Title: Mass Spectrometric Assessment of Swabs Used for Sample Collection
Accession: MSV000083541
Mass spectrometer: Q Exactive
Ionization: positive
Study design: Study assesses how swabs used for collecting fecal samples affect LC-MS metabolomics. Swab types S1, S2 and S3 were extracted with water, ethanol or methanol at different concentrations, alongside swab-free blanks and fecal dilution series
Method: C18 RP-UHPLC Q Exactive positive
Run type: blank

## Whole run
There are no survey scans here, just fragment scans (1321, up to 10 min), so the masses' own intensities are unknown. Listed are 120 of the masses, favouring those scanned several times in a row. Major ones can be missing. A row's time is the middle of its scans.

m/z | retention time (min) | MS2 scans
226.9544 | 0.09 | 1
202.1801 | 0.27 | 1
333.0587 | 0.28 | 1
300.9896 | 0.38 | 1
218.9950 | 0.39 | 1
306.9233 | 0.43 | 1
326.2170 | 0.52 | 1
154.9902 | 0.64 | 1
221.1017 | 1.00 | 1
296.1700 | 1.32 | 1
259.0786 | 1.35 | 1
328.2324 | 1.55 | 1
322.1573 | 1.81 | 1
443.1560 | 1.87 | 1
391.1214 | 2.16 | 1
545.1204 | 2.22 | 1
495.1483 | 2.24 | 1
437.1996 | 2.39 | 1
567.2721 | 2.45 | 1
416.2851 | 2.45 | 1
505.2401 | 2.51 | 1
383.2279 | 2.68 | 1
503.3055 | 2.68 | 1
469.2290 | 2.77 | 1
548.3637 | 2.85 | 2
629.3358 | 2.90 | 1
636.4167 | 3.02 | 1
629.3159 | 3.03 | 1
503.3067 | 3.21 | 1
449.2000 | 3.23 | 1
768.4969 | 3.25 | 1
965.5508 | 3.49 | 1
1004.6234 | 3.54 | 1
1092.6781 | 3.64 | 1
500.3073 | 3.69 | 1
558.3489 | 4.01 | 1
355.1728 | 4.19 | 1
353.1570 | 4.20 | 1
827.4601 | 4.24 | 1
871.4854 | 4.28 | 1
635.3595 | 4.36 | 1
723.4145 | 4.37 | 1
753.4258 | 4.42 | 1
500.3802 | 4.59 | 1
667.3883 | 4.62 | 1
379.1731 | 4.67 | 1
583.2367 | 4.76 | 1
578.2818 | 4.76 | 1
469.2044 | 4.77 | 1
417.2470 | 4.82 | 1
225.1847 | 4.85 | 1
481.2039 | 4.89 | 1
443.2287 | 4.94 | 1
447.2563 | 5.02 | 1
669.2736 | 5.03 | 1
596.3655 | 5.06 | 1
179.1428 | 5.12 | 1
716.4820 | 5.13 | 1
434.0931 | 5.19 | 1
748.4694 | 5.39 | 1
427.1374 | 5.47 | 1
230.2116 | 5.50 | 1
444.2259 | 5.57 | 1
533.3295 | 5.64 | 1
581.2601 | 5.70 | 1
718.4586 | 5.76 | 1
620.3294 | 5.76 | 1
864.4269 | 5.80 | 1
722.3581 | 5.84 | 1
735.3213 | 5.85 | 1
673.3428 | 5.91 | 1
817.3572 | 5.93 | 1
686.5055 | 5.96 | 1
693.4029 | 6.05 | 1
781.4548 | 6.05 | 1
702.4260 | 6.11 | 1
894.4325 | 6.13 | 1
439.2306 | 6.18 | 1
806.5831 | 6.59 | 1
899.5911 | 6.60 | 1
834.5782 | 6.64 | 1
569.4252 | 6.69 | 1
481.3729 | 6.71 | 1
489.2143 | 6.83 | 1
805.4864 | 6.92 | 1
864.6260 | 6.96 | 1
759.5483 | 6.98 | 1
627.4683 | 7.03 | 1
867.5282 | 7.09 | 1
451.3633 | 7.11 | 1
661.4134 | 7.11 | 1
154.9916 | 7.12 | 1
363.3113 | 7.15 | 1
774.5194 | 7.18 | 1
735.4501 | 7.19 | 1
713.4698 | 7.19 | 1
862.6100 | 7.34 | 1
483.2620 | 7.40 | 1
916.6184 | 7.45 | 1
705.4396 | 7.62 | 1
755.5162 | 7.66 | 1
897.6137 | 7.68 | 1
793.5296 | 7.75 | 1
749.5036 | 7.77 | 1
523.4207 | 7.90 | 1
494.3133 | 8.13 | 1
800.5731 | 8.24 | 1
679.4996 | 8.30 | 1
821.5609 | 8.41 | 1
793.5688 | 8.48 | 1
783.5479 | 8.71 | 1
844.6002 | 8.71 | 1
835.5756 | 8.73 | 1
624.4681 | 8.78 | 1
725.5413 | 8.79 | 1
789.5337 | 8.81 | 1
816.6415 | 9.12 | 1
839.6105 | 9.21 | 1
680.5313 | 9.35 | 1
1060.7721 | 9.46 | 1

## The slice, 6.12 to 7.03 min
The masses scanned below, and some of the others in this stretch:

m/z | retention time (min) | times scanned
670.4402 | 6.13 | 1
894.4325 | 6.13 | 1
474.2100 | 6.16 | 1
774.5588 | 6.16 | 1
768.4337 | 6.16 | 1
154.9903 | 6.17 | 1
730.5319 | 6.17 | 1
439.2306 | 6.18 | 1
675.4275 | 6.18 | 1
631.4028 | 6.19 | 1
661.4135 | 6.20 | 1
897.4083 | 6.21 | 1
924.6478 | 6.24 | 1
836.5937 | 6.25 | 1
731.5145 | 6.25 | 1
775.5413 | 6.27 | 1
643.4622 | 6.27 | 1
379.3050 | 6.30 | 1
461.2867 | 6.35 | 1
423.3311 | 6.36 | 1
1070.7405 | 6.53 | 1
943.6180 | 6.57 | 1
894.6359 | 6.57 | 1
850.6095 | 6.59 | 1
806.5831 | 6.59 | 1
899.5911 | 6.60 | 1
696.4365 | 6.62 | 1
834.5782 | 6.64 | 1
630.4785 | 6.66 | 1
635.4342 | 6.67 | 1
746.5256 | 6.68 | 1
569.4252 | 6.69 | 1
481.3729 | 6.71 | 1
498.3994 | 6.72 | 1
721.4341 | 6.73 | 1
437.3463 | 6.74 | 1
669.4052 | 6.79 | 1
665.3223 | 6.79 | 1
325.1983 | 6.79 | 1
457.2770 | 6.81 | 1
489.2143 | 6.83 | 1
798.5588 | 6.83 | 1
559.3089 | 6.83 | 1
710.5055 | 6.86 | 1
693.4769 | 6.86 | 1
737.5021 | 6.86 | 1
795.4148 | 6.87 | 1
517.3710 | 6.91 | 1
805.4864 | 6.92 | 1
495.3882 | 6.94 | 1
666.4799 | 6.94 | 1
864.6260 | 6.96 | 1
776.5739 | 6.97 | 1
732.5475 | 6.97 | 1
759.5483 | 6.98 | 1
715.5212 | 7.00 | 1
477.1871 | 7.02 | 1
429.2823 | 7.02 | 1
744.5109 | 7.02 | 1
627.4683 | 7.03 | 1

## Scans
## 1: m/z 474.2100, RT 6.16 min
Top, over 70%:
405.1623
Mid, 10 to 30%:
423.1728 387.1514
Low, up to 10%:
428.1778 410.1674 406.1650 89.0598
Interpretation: Candidate ion formulas, none certain: C18H37NO11P+ 0.17.

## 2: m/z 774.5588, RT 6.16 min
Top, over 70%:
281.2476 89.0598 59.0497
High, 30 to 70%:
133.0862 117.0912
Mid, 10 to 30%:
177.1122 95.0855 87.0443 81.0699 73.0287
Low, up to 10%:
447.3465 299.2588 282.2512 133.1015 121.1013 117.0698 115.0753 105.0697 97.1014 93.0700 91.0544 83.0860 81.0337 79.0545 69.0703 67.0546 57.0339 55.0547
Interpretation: Fragments with one fitting formula: 121.1013 C9H13+, 117.0912 C6H13O2+, 105.0697 C8H9+, 97.1014 C7H13+, 95.0855 C7H11+, 93.0700 C7H9+, 91.0544 C7H7+, 89.0598 C4H9O2+, 87.0443 C4H7O2+, 83.0860 C6H11+, 81.0699 C6H9+, 81.0337 C5H5O+, 79.0545 C6H7+, 73.0287 C3H5O2+, 69.0703 C5H9+, 67.0546 C5H7+, 59.0497 C3H7O+, 57.0339 C3H5O+, 55.0547 C4H7+. Commonly read as 89.0598 (polyethylene glycol unit), though other structures fit.

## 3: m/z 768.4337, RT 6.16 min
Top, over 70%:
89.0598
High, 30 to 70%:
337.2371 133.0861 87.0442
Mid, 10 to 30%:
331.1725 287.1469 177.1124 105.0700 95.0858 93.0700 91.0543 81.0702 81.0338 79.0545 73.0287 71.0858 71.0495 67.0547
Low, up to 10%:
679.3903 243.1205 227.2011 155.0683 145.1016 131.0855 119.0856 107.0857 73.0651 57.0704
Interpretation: Fragments with one fitting formula: 145.1016 C11H13+, 131.0855 C10H11+, 119.0856 C9H11+, 107.0857 C8H11+, 105.0700 C8H9+, 95.0858 C7H11+, 93.0700 C7H9+, 91.0543 C7H7+, 89.0598 C4H9O2+, 87.0442 C4H7O2+, 81.0702 C6H9+, 81.0338 C5H5O+, 79.0545 C6H7+, 73.0651 C4H9O+, 73.0287 C3H5O2+, 71.0858 C5H11+, 71.0495 C4H7O+, 67.0547 C5H7+, 57.0704 C4H9+. Commonly read as 91.0543 (benzyl or tropylium), 89.0598 (polyethylene glycol unit), though other structures fit.

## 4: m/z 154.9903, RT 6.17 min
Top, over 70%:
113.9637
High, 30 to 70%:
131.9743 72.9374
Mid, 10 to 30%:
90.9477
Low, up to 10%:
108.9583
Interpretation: Likely inorganic or metal-containing ion. (p = 0.80)

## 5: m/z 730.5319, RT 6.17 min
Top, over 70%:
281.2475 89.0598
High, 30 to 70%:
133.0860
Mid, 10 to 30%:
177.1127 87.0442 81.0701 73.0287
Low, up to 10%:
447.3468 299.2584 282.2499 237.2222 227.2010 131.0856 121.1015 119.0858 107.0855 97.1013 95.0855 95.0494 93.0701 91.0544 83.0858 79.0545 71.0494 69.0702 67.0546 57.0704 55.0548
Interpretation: Ion formula probably C36H76NO13+. This ion alone may not settle the call. (p = 0.89).
Peaks:
55.0548 = C4H7+
57.0704 = C4H9+
67.0546 = C5H7+
69.0702 = C5H9+
71.0494 = C4H7O+
73.0287 = C3H5O2+
79.0545 = C6H7+
81.0701 = C6H9+
83.0858 = C6H11+
87.0442 = C4H7O2+
89.0598 = C4H9O2+
91.0544 = C7H7+
93.0701 = C7H9+
95.0494 = C6H7O+
95.0855 = C7H11+
97.1013 = C7H13+
107.0855 = C8H11+
119.0858 = C9H11+
121.1015 = C9H13+
131.0856 = C10H11+
227.2010 = C14H27O2+
237.2222 = C16H29O+
281.2475 = C18H33O2+
299.2584 = C18H35O3+

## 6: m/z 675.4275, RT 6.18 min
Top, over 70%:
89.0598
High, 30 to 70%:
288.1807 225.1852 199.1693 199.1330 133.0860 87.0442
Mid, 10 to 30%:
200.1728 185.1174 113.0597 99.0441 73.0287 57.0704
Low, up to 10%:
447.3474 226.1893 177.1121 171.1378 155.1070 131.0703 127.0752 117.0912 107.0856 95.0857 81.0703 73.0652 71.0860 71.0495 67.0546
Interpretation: Fragments with one fitting formula: 155.1070 C9H15O2+, 107.0856 C8H11+, 99.0441 C5H7O2+, 95.0857 C7H11+, 89.0598 C4H9O2+, 87.0442 C4H7O2+, 81.0703 C6H9+, 73.0652 C4H9O+, 73.0287 C3H5O2+, 71.0860 C5H11+, 71.0495 C4H7O+, 67.0546 C5H7+, 57.0704 C4H9+. Commonly read as 89.0598 (polyethylene glycol unit), though other structures fit.

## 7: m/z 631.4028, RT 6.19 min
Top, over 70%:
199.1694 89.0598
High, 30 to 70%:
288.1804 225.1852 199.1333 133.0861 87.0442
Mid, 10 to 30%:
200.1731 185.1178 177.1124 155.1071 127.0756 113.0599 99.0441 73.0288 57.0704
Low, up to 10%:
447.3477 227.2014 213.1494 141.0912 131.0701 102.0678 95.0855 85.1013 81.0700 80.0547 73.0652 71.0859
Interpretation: Candidate ion formulas, none certain: C33H59O11+ 0.14. Fragments with one fitting formula: 155.1071 C9H15O2+, 141.0912 C8H13O2+, 127.0756 C7H11O2+, 113.0599 C6H9O2+, 99.0441 C5H7O2+, 95.0855 C7H11+, 89.0598 C4H9O2+, 87.0442 C4H7O2+, 85.1013 C6H13+, 81.0700 C6H9+, 73.0652 C4H9O+, 73.0288 C3H5O2+, 71.0859 C5H11+, 57.0704 C4H9+. Commonly read as 89.0598 (polyethylene glycol unit), though other structures fit.

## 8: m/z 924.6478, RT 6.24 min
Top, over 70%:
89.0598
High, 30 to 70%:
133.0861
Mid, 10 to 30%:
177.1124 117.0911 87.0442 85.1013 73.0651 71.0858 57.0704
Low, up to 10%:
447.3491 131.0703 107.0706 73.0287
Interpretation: Tentatively CCCCCCCCCCOCCOCCOCCOCCOCCOCCOCCOCCOCCOCCOCCOCCOCCOCCOCCOCCOCCO or a related isomer (C44H90O18, [M+NH4]+). (p = 0.52).
Possible structures for C44H90O18 [M+NH4]+ (probability):
CCCCCCCCCCOCCOCCOCCOCCOCCOCCOCCOCCOCCOCCOCCOCCOCCOCCOCCOCCOCCO, p=41%
not listed, p=59%
Peaks:
57.0704 = C4H9+
71.0858 = C5H11+
73.0287 = C3H5O2+
73.0651 = C4H9O+
85.1013 = C6H13+
87.0442 = C4H7O2+
89.0598 = C4H9O2+
117.0911 = C6H13O2+
131.0703 = C6H11O3+
447.3491 = C28H47O4+

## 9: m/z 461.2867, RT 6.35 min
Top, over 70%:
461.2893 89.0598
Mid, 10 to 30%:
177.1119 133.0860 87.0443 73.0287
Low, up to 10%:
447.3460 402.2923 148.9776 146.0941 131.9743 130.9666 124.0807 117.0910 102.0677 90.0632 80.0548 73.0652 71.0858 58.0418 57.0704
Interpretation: Likely formula C22H46O7 ([M+K]+, ion C22H46KO7+). This ion alone may not settle the call. (p = 0.79).
Peaks:
57.0704 = C4H9+
71.0858 = C5H11+
73.0287 = C3H5O2+
73.0652 = C4H9O+
87.0443 = C4H7O2+
89.0598 = C4H9O2+
461.2893 = C22H46KO7+ (precursor)

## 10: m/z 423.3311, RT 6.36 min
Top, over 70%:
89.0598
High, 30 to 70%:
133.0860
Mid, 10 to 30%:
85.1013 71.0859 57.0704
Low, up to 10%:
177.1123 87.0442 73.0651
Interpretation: Elutes with scan 9, and the two masses fit one molecule, C22H46O7, as [M+K]+ there and [M+H]+ here. Tentatively CCCCCCCCCCOCCOCCOCCOCCOCCOCCO or a related isomer (C22H46O7, [M+H]+). (p = 0.60). Likely class: Organooxygen compounds.
Peaks:
57.0704 = C4H9+
71.0859 = C5H11+
73.0651 = C4H9O+
85.1013 = C6H13+
89.0598 = C4H9O2+

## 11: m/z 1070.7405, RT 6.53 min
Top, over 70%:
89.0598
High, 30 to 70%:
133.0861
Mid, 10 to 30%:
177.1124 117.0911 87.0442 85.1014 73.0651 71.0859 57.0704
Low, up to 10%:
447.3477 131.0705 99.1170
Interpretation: Likely formula C51H104O21 ([M+NH4]+, ion C51H108NO21+). (p = 0.72).
Peaks:
57.0704 = C4H9+
71.0859 = C5H11+
73.0651 = C4H9O+
85.1014 = C6H13+
87.0442 = C4H7O2+
89.0598 = C4H9O2+
117.0911 = C6H13O2+
131.0705 = C6H11O3+
447.3477 = C28H47O4+

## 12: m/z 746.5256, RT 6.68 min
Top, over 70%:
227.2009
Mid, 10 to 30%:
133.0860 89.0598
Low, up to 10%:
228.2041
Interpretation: Likely CCCCCCCCCCCC(=O)OCCOCCOCCOCCOCCOCCOCCOCCOCCOCCOCCOCCO or a close isomer (C36H72O14, [M+NH4]+). (p = 0.71). Likely class: Fatty Acyls.
Peaks:
89.0598 = C4H9O2+
227.2009 = C14H27O2+

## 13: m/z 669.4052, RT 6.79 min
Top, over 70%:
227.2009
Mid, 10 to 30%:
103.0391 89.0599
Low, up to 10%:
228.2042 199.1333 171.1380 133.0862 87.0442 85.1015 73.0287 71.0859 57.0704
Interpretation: Ion formula probably C32H61O14+. (p = 0.88).
Peaks:
57.0704 = C4H9+
73.0287 = C3H5O2+
87.0442 = C4H7O2+
89.0599 = C4H9O2+
103.0391 = C4H7O3+
171.1380 = C10H19O2+
227.2009 = C14H27O2+

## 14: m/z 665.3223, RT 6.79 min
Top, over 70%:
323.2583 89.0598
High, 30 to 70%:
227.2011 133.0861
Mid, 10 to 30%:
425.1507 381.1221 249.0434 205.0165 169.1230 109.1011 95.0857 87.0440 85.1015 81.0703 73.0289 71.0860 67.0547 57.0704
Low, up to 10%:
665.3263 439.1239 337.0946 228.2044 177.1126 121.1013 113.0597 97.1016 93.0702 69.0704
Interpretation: Fragments with one fitting formula: 169.1230 C10H17O2+, 109.1011 C8H13+, 95.0857 C7H11+, 89.0598 C4H9O2+, 87.0440 C4H7O2+, 85.1015 C6H13+, 81.0703 C6H9+, 73.0289 C3H5O2+, 71.0860 C5H11+, 67.0547 C5H7+, 57.0704 C4H9+. Commonly read as 89.0598 (polyethylene glycol unit), though other structures fit.

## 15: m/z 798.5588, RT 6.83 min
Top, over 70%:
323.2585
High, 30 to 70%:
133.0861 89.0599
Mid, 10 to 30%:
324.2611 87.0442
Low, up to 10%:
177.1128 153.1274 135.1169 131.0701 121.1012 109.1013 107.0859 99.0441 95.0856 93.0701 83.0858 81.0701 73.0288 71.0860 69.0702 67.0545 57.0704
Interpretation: Fragments with one fitting formula: 95.0856 C7H11+, 89.0599 C4H9O2+, 87.0442 C4H7O2+, 81.0701 C6H9+, 73.0288 C3H5O2+, 69.0702 C5H9+, 67.0545 C5H7+, 57.0704 C4H9+. Commonly read as 89.0599 (polyethylene glycol unit), though other structures fit.

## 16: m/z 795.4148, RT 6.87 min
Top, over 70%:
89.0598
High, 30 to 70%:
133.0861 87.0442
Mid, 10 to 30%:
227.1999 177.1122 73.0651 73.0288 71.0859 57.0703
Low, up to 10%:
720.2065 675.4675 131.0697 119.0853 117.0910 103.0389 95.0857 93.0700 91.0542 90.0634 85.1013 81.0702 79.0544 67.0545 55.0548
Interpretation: Fragments with one fitting formula: 95.0857 C7H11+, 89.0598 C4H9O2+, 87.0442 C4H7O2+, 85.1013 C6H13+, 81.0702 C6H9+, 73.0651 C4H9O+, 73.0288 C3H5O2+, 71.0859 C5H11+, 67.0545 C5H7+, 57.0703 C4H9+. Commonly read as 89.0598 (polyethylene glycol unit), though other structures fit.

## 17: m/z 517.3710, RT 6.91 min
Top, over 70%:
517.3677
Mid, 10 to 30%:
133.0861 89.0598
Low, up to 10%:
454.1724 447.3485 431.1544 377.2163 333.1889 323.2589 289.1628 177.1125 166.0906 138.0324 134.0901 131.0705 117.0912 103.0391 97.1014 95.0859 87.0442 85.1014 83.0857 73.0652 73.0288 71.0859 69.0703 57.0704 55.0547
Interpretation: Candidate ion formulas, none certain: C28H53O8+ 0.08. Fragments with one fitting formula: 131.0705 C6H11O3+, 117.0912 C6H13O2+, 103.0391 C4H7O3+, 97.1014 C7H13+, 95.0859 C7H11+, 89.0598 C4H9O2+, 87.0442 C4H7O2+, 85.1014 C6H13+, 83.0857 C6H11+, 73.0652 C4H9O+, 73.0288 C3H5O2+, 71.0859 C5H11+, 69.0703 C5H9+, 57.0704 C4H9+, 55.0547 C4H7+. Commonly read as 89.0598 (polyethylene glycol unit), though other structures fit.

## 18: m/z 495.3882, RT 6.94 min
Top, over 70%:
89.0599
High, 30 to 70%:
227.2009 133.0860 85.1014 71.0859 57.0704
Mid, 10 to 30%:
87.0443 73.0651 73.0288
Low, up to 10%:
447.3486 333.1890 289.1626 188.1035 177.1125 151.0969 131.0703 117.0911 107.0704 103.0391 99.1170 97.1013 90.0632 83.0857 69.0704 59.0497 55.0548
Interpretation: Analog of Laureth-5 (CCCCCCCCCCCCOCCOCCOCCOCCOCCO); mass difference +88.0524, +C4H8O2. Ion C26H55O8+, neutral C26H54O8. The link is tentative.
Peaks:
57.0704 = C4H9+
69.0704 = C5H9+
71.0859 = C5H11+
73.0651 = C4H9O+
83.0857 = C6H11+
85.1014 = C6H13+
87.0443 = C4H7O2+
89.0599 = C4H9O2+
97.1013 = C7H13+
99.1170 = C7H15+
151.0969 = C6H15O4+

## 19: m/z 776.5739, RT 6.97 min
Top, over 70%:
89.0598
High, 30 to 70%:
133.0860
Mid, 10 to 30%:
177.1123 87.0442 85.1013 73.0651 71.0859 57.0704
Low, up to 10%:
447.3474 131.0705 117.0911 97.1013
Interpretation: Likely formula C38H78O14 ([M+NH4]+, ion C38H82NO14+). (p = 0.93). Likely class: Organooxygen compounds.
Possible structures for C38H78O14 [M+NH4]+ (probability):
CCCCCCCCCCCCOCCOCCOCCOCCOCCOCCOCCOCCOCCOCCOCCOCCOCCO, p=47%
not listed, p=53%
Peaks:
57.0704 = C4H9+
71.0859 = C5H11+
73.0651 = C4H9O+
85.1013 = C6H13+
87.0442 = C4H7O2+
89.0598 = C4H9O2+
117.0911 = C6H13O2+

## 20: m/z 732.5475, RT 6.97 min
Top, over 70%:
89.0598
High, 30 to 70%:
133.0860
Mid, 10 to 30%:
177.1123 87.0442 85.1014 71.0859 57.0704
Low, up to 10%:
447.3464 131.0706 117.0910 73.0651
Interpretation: Likely formula C36H74O13 ([M+NH4]+, ion C36H78NO13+). (p = 0.91). Likely class: Organooxygen compounds.
Possible structures for C36H74O13 [M+NH4]+ (probability):
CCCCCCCCCCCCOCCOCCOCCOCCOCCOCCOCCOCCOCCOCCOCCOCCO, p=46%
not listed, p=54%
Peaks:
57.0704 = C4H9+
71.0859 = C5H11+
73.0651 = C4H9O+
85.1014 = C6H13+
87.0442 = C4H7O2+
89.0598 = C4H9O2+
117.0910 = C6H13O2+

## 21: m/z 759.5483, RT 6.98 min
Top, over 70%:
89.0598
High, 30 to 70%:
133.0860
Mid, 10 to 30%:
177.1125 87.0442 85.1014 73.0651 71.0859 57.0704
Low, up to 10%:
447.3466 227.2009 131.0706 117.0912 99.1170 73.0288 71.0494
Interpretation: Appears at about the same time as scan 19, and together they fit one molecule, C38H78O14, as [M+NH4]+ there and [M+H]+ here. Tentatively CCCCCCCCCCCCOCCOCCOCCOCCOCCOCCOCCOCCOCCOCCOCCOCCOCCO or a related isomer (C38H78O14, [M+H]+). (p = 0.63).
Peaks:
57.0704 = C4H9+
71.0859 = C5H11+
73.0651 = C4H9O+
85.1014 = C6H13+
87.0442 = C4H7O2+
89.0598 = C4H9O2+
117.0912 = C6H13O2+
131.0706 = C6H11O3+
227.2009 = C14H27O2+

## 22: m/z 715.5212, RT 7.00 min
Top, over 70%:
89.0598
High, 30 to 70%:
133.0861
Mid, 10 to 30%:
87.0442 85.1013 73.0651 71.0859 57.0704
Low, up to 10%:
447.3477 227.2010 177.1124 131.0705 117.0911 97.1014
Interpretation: Appears at about the same time as scan 20, and the two masses fit one molecule, C36H74O13, as [M+NH4]+ there and [M+H]+ here. That would make the ion C36H75O13+.
Possible structures for C36H74O13 [M+H]+ (probability):
CCCCCCCCCCCCOCCOCCOCCOCCOCCOCCOCCOCCOCCOCCOCCOCCO, p=49%
not listed, p=51%
Peaks:
57.0704 = C4H9+
71.0859 = C5H11+
73.0651 = C4H9O+
85.1013 = C6H13+
87.0442 = C4H7O2+
89.0598 = C4H9O2+
117.0911 = C6H13O2+

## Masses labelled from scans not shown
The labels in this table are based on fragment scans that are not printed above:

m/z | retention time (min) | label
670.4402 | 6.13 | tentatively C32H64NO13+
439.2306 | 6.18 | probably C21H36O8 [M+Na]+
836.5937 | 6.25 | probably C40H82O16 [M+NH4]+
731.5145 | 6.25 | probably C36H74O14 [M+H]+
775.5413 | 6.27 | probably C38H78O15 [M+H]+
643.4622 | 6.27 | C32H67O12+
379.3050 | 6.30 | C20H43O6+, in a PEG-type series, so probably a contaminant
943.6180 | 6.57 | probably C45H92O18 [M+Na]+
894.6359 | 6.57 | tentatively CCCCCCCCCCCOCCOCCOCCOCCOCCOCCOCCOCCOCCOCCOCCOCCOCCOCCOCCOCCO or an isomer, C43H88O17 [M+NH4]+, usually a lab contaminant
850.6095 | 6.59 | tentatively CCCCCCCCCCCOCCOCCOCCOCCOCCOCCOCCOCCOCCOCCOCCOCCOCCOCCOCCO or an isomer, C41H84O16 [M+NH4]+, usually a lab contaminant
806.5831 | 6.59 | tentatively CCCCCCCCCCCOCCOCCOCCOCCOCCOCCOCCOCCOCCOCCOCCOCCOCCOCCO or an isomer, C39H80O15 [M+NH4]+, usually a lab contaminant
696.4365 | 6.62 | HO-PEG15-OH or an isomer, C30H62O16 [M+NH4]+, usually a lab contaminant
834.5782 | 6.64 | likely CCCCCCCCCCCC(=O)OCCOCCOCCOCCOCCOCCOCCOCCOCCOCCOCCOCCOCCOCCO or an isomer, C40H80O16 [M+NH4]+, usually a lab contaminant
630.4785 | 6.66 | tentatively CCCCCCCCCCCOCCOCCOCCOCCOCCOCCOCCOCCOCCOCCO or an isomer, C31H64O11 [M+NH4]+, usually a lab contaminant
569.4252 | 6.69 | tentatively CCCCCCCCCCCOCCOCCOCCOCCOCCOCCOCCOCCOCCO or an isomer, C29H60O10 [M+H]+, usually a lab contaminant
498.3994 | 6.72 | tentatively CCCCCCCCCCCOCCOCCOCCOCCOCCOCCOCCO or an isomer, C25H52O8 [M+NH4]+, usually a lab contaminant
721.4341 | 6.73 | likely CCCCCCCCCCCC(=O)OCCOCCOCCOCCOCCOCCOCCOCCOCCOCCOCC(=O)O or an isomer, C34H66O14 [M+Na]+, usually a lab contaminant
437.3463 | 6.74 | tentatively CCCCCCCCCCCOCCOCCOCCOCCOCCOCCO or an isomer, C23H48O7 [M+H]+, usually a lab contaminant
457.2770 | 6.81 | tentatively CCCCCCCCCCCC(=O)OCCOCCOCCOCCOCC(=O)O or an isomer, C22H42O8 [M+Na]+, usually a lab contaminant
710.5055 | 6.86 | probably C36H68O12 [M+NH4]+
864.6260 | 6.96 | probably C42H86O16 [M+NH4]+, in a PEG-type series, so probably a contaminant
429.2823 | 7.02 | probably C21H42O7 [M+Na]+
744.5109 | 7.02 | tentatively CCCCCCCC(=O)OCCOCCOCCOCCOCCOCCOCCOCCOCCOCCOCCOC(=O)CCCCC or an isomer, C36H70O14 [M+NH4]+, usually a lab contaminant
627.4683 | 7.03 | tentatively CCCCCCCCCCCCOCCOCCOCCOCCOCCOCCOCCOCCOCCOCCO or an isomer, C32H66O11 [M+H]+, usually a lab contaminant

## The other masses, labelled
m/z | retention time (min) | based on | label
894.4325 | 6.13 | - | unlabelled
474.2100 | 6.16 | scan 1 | unlabelled
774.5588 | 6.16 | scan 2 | unlabelled
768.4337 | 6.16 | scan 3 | unlabelled
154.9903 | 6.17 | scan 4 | probably an inorganic or metal-containing ion
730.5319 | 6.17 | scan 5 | tentatively C36H76NO13+
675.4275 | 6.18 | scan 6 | unlabelled
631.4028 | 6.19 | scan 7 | unlabelled
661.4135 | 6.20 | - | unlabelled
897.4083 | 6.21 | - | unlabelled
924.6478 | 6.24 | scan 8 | tentatively CCCCCCCCCCOCCOCCOCCOCCOCCOCCOCCOCCOCCOCCOCCOCCOCCOCCOCCOCCOCCO or an isomer, C44H90O18 [M+NH4]+, usually a lab contaminant
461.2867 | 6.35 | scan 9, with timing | probably [M+K]+ of the molecule that gives 423.3311 (tentatively CCCCCCCCCCOCCOCCOCCOCCOCCOCCO or an isomer), usually a lab contaminant
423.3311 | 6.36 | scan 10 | tentatively CCCCCCCCCCOCCOCCOCCOCCOCCOCCO or an isomer, C22H46O7 [M+H]+, usually a lab contaminant
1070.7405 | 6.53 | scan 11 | probably C51H104O21 [M+NH4]+
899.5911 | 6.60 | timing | probably [M+Na]+ of the molecule that gives 894.6359 (C43H88O17), usually a lab contaminant
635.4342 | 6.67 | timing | probably [M+Na]+ of the molecule that gives 630.4785 (tentatively CCCCCCCCCCCOCCOCCOCCOCCOCCOCCOCCOCCOCCOCCO or an isomer), usually a lab contaminant
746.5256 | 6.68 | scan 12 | likely CCCCCCCCCCCC(=O)OCCOCCOCCOCCOCCOCCOCCOCCOCCOCCOCCOCCO or an isomer, C36H72O14 [M+NH4]+, usually a lab contaminant
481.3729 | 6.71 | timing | probably [M+H]+ of the molecule that gives 498.3994 (tentatively CCCCCCCCCCCOCCOCCOCCOCCOCCOCCOCCO or an isomer), usually a lab contaminant
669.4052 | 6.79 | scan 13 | tentatively C32H61O14+
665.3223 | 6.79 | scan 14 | unlabelled
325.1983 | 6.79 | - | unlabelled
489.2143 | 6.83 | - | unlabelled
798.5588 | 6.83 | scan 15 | unlabelled
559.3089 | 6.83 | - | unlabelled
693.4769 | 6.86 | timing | probably [M+H]+ of the molecule that gives 710.5055 (C36H68O12)
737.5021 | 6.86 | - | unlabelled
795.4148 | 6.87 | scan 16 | unlabelled
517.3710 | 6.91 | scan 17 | unlabelled
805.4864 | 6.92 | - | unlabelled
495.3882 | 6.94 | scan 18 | C26H55O8+, in a PEG-type series, so probably a contaminant
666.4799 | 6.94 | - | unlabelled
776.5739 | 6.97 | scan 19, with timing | probably [M+NH4]+ of the molecule that gives 759.5483 (C38H78O14), usually a lab contaminant
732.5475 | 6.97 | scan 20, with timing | probably [M+NH4]+ of the molecule that gives 715.5212 (C36H74O13), in a PEG-type series, so probably a contaminant
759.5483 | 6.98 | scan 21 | tentatively CCCCCCCCCCCCOCCOCCOCCOCCOCCOCCOCCOCCOCCOCCOCCOCCOCCO or an isomer, C38H78O14 [M+H]+, usually a lab contaminant
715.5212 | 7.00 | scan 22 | probably C36H74O13 [M+H]+, in a PEG-type series, so probably a contaminant
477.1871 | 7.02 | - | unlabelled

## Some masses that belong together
- At 6.36 min, 2 masses probably come from one molecule, tentatively CCCCCCCCCCOCCOCCOCCOCCOCCOCCO or an isomer (C22H46O7), usually a lab contaminant: 423.3311 [M+H]+ and 461.2867 [M+K]+.
- At 6.57 min, 2 masses probably come from one molecule, tentatively CCCCCCCCCCCOCCOCCOCCOCCOCCOCCOCCOCCOCCOCCOCCOCCOCCOCCOCCOCCO or an isomer (C43H88O17), usually a lab contaminant: 894.6359 [M+NH4]+ and 899.5911 [M+Na]+.
- At 6.66 min, 2 masses probably come from one molecule, tentatively CCCCCCCCCCCOCCOCCOCCOCCOCCOCCOCCOCCOCCOCCO or an isomer (C31H64O11), usually a lab contaminant: 630.4785 [M+NH4]+ and 635.4342 [M+Na]+.
- At 6.72 min, 2 masses probably come from one molecule, tentatively CCCCCCCCCCCOCCOCCOCCOCCOCCOCCOCCO or an isomer (C25H52O8), usually a lab contaminant: 498.3994 [M+NH4]+ and 481.3729 [M+H]+.
- At 6.86 min, 2 masses probably come from one molecule, C36H68O12: 710.5055 [M+NH4]+ and 693.4769 [M+H]+.
- At 6.98 min, 2 masses probably come from one molecule, tentatively CCCCCCCCCCCCOCCOCCOCCOCCOCCOCCOCCOCCOCCOCCOCCOCCOCCO or an isomer (C38H78O14), usually a lab contaminant: 759.5483 [M+H]+ and 776.5739 [M+NH4]+.
- At 7.00 min, 2 masses probably come from one molecule, C36H74O13, in a PEG-type series, so probably a contaminant: 715.5212 [M+H]+ and 732.5475 [M+NH4]+.